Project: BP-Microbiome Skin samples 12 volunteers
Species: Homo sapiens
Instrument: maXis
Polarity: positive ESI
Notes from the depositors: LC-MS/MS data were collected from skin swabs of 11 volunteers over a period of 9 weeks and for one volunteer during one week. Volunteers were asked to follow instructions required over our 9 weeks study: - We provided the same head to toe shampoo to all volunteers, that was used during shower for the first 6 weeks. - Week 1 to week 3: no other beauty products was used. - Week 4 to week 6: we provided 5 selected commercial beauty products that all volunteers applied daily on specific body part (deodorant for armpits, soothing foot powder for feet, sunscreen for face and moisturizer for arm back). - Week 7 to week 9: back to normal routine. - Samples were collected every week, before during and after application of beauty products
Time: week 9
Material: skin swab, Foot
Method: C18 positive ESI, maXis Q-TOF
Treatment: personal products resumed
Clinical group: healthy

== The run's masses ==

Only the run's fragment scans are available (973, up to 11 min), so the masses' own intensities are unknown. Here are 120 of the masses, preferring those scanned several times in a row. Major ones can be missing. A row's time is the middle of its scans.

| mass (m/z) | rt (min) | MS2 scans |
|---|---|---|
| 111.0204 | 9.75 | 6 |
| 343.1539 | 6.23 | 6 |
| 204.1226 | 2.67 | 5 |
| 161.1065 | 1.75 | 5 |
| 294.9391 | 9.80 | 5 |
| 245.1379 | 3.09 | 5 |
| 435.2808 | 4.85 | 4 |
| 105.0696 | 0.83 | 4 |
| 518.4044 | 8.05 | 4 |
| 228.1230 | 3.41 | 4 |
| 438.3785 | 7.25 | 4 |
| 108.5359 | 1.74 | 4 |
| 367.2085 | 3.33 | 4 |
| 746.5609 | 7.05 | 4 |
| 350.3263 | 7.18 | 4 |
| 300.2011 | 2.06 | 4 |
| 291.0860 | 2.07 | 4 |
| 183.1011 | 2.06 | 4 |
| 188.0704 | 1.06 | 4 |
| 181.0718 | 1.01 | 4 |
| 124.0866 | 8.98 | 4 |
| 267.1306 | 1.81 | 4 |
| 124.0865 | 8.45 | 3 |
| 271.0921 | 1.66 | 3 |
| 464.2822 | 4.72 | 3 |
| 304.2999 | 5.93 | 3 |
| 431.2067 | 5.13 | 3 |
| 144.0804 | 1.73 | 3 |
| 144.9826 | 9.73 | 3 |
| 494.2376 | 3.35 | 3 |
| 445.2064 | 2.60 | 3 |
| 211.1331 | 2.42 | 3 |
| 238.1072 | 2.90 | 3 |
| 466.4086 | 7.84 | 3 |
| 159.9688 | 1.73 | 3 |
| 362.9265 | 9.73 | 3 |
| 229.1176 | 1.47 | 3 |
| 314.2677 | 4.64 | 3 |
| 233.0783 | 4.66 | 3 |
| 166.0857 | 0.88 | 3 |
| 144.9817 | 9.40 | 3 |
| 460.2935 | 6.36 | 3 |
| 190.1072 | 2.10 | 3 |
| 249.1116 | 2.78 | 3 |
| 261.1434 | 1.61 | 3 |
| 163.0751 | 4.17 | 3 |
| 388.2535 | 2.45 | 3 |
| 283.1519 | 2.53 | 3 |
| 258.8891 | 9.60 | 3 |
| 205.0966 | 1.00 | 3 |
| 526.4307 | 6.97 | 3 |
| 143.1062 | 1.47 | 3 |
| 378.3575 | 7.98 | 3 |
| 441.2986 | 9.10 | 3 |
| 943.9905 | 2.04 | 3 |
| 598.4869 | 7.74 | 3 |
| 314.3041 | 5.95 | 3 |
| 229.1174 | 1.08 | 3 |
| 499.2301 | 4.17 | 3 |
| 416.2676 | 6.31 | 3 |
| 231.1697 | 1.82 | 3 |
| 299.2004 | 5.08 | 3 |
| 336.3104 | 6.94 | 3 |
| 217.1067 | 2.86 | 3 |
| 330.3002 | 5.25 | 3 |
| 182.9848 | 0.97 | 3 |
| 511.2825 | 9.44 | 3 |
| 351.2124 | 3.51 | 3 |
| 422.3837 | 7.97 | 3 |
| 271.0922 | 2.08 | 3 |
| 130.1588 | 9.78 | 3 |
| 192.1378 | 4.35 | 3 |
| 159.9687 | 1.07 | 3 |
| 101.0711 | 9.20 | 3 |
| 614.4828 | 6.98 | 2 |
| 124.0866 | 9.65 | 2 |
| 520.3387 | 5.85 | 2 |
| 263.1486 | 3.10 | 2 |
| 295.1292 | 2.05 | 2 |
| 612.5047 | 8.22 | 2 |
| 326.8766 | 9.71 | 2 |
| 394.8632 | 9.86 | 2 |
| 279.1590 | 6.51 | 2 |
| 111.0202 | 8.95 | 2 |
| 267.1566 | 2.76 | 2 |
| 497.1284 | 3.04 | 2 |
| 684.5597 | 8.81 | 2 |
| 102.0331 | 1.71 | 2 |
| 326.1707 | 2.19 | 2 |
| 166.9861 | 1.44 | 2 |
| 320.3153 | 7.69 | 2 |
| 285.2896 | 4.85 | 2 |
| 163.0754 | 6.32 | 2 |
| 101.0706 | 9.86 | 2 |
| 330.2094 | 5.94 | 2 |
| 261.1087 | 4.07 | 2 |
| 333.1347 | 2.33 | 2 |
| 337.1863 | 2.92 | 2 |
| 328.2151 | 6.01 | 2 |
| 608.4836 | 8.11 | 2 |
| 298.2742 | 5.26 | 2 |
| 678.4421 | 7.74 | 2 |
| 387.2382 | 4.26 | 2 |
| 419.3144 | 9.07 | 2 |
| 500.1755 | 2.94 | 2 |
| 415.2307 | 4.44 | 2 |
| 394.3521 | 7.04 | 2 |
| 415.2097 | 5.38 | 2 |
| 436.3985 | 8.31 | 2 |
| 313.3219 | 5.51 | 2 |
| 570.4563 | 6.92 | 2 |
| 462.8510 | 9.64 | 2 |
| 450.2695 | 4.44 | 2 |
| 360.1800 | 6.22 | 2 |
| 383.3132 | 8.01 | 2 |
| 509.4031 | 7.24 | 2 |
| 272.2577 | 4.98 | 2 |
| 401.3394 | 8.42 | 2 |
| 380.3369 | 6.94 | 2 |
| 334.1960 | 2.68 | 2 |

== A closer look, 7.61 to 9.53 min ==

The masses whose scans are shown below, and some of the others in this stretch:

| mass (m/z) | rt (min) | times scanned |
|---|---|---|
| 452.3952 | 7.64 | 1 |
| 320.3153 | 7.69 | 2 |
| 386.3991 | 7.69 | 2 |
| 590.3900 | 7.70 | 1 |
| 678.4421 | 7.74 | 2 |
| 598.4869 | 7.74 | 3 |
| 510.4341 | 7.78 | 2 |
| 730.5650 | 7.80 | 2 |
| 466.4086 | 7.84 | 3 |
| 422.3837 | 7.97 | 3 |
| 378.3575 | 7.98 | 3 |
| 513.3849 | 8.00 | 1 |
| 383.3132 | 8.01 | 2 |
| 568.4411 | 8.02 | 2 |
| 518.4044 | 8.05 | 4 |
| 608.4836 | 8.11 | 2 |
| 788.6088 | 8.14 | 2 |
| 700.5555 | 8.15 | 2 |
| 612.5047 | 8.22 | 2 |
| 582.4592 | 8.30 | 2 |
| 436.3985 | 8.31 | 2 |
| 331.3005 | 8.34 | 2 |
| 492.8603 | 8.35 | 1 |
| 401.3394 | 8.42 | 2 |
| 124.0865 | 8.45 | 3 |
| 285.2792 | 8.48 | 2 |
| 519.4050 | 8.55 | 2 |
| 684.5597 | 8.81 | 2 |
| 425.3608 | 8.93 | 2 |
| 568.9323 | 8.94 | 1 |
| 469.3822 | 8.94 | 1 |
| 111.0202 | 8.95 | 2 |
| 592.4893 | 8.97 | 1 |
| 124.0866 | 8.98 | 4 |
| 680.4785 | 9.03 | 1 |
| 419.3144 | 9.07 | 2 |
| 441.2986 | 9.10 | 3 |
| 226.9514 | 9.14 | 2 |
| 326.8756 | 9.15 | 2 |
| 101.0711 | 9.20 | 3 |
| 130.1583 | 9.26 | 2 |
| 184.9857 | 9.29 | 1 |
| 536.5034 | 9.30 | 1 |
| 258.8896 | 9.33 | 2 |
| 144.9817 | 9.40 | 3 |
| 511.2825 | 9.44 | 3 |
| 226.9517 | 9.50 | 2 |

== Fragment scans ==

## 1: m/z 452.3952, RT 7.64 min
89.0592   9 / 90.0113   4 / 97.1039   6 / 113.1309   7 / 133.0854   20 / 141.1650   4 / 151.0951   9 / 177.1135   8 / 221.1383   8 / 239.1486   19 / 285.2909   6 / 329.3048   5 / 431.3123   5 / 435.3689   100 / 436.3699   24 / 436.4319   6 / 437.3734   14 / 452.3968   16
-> Likely formula C24H50O6 ([M+NH4]+, ion C24H54NO6+). Confidence 0.93. Likely class: Organooxygen compounds.
Assigned peaks: 113.1309 = C8H17+; 141.1650 = C10H21+; 151.0951 = C6H15O4+; 239.1486 = C10H23O6+; 435.3689 = C24H51O6+ (loss of NH3); 452.3968 = C24H54NO6+ (precursor)
Possible structures for C24H50O6 [M+NH4]+ (probability): CCCCCCCCCCCCCCOCCOCCOCCOCCOCCO 0.52; other 0.48

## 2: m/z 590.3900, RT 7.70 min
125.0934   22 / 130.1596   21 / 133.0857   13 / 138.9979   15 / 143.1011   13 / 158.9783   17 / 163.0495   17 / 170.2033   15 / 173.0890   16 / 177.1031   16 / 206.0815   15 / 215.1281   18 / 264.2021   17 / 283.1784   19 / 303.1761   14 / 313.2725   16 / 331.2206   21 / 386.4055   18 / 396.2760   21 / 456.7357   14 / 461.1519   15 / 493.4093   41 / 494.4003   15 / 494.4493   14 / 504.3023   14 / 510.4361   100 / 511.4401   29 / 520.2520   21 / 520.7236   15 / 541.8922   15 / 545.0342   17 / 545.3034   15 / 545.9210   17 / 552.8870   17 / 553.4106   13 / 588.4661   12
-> Losses from the precursor: SO3 to 510.4361. Small ions: 130.1596 C8H20N+.

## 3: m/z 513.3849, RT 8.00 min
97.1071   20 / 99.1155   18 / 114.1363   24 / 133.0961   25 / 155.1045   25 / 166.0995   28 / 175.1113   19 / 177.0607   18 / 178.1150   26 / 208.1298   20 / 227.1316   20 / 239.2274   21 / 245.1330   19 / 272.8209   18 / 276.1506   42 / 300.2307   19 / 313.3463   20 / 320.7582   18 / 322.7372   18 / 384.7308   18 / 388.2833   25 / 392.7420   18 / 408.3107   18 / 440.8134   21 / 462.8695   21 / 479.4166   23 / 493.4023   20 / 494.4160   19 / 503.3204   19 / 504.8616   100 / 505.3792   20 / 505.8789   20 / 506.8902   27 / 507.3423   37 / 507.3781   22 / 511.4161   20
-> Small ions: 133.0961 C5H13N2O2+, 99.1155 C7H15+.

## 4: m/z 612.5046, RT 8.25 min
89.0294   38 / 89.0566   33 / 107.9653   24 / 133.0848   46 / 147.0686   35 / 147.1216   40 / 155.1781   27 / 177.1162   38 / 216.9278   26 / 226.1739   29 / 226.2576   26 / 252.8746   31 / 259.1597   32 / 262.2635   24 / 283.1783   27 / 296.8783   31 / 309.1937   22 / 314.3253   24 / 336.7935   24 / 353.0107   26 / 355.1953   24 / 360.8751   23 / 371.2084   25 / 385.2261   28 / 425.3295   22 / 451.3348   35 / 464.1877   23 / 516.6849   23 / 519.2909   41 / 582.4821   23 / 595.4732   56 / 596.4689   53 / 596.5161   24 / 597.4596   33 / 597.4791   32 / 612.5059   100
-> Ion formula probably C32H70NO9+. Some main peaks are unassigned, so the spectrum may be mixed.

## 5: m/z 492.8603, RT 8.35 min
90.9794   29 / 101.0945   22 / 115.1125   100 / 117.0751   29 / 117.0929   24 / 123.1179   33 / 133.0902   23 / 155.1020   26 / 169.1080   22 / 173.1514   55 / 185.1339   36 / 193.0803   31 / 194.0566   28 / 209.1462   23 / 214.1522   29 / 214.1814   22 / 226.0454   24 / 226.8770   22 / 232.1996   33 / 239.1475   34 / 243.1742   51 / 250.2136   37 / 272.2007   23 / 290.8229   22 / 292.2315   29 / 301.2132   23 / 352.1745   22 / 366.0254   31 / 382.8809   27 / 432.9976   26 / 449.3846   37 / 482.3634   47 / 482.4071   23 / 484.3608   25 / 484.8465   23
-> Small ions: 123.1179 C9H15+, 115.1125 C7H15O+.

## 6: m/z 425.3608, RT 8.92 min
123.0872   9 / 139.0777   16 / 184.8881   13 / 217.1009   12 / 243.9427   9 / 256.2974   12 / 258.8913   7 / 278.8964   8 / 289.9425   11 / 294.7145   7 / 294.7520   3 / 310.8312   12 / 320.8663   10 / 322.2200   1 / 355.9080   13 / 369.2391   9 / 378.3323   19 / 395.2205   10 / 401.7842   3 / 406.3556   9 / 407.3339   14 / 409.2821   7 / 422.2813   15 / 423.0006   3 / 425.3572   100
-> Ion formula probably C24H50NaO4+. Another ion of the same compound would help confirm this.

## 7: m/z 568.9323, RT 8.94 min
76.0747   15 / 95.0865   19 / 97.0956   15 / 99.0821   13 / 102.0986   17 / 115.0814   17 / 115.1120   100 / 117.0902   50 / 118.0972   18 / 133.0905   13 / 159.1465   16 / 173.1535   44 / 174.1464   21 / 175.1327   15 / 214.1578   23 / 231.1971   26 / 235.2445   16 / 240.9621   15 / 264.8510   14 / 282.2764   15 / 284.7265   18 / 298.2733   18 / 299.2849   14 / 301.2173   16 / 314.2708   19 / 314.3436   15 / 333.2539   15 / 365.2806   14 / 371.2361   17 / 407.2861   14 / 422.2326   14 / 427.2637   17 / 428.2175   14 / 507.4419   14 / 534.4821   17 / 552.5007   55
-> Small ions: 118.0972 C4H12N3O+, 95.0865 C7H11+, 76.0747 C3H10NO+.

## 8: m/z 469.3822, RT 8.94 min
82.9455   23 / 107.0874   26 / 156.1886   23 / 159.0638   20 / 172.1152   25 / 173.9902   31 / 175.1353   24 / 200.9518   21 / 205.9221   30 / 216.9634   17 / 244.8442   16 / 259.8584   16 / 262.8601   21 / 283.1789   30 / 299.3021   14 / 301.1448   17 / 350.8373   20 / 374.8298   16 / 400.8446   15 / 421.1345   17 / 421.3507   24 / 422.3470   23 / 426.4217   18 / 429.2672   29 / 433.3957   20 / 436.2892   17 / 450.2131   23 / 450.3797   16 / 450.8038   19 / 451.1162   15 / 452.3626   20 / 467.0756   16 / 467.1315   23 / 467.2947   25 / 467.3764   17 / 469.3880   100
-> Ion formula probably C26H54NaO5+. Another ion of the same compound would help confirm this. Some main peaks are unassigned, so the spectrum may be mixed.

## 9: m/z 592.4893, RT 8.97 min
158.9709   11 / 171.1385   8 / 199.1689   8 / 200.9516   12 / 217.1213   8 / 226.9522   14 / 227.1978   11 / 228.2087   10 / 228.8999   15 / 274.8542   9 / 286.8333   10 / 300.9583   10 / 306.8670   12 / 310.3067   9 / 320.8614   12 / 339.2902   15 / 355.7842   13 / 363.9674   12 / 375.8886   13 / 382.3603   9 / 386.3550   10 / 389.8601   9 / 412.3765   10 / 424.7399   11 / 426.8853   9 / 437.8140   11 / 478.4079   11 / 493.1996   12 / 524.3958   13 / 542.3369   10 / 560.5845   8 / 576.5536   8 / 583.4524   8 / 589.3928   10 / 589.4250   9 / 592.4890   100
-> Ion formula probably C34H67NNaO5+. Another ion of the same compound would help confirm this. Some main peaks are unassigned, so the spectrum may be mixed.

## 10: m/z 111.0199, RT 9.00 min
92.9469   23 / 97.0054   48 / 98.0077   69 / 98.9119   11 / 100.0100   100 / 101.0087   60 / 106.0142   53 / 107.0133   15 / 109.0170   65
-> Ion formula probably C2H8O3P+. A better scan would help confirm this. Some main peaks are unassigned, so the spectrum may be mixed.

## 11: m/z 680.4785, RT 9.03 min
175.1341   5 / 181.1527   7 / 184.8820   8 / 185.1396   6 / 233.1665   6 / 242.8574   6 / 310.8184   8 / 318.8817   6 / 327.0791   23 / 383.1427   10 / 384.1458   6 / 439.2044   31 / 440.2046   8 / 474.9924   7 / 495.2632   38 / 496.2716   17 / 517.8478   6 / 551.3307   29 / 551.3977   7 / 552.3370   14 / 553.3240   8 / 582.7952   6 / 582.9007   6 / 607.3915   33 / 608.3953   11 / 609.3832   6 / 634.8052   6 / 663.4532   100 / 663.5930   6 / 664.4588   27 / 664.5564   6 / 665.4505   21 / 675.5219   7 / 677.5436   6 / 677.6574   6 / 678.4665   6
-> Ion formula probably C42H67NO4P+. Confidence 0.57.
Assigned peaks: 383.1427 = C22H24O4P+; 439.2044 = C26H32O4P+; 495.2632 = C30H40O4P+; 551.3307 = C34H48O4P+; 607.3915 = C38H56O4P+ (loss of C4H11N); 663.4532 = C42H64O4P+ (loss of NH3)

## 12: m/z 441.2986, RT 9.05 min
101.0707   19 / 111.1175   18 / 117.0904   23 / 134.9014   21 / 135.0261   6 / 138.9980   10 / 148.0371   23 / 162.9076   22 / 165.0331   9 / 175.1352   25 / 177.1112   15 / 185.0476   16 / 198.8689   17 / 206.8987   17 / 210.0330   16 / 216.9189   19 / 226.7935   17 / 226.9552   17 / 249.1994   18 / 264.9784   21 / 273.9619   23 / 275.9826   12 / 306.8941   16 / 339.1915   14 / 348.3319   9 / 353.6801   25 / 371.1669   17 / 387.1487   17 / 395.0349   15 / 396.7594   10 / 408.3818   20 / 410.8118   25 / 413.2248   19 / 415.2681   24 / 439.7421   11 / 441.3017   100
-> Small ions: 111.1175 C8H15+, 101.0707 C4H9N2O+.

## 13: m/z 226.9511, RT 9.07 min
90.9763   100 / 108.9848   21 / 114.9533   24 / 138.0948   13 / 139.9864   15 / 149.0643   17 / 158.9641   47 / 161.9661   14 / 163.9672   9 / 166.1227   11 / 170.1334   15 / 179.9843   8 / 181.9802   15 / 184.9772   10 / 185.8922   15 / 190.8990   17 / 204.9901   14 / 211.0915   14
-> Likely salt cluster ion. A better scan would help confirm this. Confidence 0.78.

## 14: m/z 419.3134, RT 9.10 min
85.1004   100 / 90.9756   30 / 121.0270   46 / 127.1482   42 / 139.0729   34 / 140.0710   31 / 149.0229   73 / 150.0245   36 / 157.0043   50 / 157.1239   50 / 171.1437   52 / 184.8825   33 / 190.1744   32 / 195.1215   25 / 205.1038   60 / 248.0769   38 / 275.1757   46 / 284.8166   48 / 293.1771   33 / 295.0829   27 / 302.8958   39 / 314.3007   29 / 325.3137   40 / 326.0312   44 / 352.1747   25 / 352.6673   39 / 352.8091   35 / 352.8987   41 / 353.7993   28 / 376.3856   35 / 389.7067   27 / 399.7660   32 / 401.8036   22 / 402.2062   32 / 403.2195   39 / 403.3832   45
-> Composition C26H43O4+; not identified further. A better scan would help confirm this. Some main peaks are unassigned, so the spectrum may be mixed.

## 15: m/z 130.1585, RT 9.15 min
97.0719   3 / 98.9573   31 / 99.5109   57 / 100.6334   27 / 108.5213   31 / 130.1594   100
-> Ion formula probably C8H20N+. A better scan would help confirm this. Some main peaks are unassigned, so the spectrum may be mixed.

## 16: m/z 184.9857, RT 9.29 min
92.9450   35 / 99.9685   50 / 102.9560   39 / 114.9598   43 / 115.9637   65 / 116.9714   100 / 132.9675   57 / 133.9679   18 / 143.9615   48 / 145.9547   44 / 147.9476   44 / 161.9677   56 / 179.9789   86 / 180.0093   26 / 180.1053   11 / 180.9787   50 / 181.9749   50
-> Likely inorganic or metal-containing ion. A better scan would help confirm this. Confidence 0.78.

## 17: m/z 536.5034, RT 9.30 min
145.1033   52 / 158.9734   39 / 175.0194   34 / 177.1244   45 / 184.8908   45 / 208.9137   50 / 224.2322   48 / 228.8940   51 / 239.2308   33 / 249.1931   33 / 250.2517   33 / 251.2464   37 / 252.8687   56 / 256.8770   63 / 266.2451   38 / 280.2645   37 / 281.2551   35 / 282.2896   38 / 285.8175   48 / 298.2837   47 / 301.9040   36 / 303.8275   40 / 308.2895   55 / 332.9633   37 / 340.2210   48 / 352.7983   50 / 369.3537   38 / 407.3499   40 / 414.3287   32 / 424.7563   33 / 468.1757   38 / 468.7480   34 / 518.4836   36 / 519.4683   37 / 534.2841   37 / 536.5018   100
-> Ion formula probably C34H66NO3+. A better scan would help confirm this. Some main peaks are unassigned, so the spectrum may be mixed.

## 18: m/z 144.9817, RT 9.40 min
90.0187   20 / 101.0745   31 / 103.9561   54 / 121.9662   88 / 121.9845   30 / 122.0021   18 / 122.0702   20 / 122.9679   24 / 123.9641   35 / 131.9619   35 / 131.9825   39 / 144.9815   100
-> Ion formula probably C5H2N2NaS+. A better scan would help confirm this. Some main peaks are unassigned, so the spectrum may be mixed.

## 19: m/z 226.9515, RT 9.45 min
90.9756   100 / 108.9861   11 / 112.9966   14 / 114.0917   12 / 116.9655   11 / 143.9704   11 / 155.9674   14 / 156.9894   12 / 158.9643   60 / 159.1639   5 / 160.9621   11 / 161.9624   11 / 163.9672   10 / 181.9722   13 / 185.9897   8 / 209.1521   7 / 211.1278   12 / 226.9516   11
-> Likely salt cluster ion. A better scan would help confirm this. Confidence 0.95.

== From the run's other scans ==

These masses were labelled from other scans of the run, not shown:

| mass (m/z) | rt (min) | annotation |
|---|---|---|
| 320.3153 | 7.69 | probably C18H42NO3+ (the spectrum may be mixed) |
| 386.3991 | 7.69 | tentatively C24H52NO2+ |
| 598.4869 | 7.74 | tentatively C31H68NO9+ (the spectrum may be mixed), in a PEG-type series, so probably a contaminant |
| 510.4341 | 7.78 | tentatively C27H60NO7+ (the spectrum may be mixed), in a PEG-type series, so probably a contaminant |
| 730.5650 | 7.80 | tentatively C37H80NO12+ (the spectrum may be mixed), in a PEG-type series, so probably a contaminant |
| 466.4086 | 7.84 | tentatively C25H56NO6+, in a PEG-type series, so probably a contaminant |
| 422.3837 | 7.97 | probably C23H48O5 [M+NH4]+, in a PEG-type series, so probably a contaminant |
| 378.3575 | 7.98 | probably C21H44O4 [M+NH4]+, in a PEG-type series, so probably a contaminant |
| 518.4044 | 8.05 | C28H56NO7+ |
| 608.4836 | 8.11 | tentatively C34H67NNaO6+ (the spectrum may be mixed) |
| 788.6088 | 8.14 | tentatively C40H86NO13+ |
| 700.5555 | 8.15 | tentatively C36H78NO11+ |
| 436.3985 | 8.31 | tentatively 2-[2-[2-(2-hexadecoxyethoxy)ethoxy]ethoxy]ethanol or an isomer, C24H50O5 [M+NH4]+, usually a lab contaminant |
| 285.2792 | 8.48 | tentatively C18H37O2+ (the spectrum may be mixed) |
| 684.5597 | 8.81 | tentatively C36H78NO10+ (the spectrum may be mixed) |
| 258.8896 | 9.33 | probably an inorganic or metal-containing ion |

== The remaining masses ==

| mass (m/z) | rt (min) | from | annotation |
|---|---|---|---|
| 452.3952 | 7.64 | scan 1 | probably C24H50O6 [M+NH4]+ |
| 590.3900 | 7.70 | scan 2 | no label |
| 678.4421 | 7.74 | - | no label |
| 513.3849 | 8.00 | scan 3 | no label |
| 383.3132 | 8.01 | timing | probably [M+Na]+ of the molecule that gives 378.3575 (C21H44O4), in a PEG-type series, so probably a contaminant |
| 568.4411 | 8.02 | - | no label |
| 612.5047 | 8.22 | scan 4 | tentatively C32H70NO9+ (the spectrum may be mixed) |
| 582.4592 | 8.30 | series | probably a PEG-type polymer or detergent, one of a series 44.026 Da apart in neutral mass |
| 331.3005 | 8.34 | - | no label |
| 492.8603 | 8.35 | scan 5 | no label |
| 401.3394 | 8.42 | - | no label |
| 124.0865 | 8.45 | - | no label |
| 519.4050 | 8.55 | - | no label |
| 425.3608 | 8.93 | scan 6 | tentatively C24H50NaO4+ |
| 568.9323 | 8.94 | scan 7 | no label |
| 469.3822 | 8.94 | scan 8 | tentatively C26H54NaO5+ (the spectrum may be mixed) |
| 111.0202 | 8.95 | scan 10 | tentatively C2H8O3P+ (the spectrum may be mixed) |
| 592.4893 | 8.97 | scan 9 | tentatively C34H67NNaO5+ (the spectrum may be mixed) |
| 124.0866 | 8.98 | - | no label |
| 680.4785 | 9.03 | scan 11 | tentatively C42H67NO4P+ |
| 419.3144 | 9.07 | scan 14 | probably C26H43O4+ (the spectrum may be mixed) |
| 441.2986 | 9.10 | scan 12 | no label |
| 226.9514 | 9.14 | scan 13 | probably a salt cluster ion |
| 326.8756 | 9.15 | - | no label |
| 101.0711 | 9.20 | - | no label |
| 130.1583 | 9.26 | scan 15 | tentatively C8H20N+ (the spectrum may be mixed) |
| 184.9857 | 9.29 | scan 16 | probably an inorganic or metal-containing ion |
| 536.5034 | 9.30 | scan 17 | tentatively C34H66NO3+ (the spectrum may be mixed) |
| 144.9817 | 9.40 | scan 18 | tentatively C5H2N2NaS+ (the spectrum may be mixed) |
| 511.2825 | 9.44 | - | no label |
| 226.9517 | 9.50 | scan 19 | probably a salt cluster ion |

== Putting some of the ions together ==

- At 7.98 min, 2 masses probably come from one molecule, C21H44O4, in a PEG-type series, so probably a contaminant: 378.3575 [M+NH4]+ and 383.3132 [M+Na]+.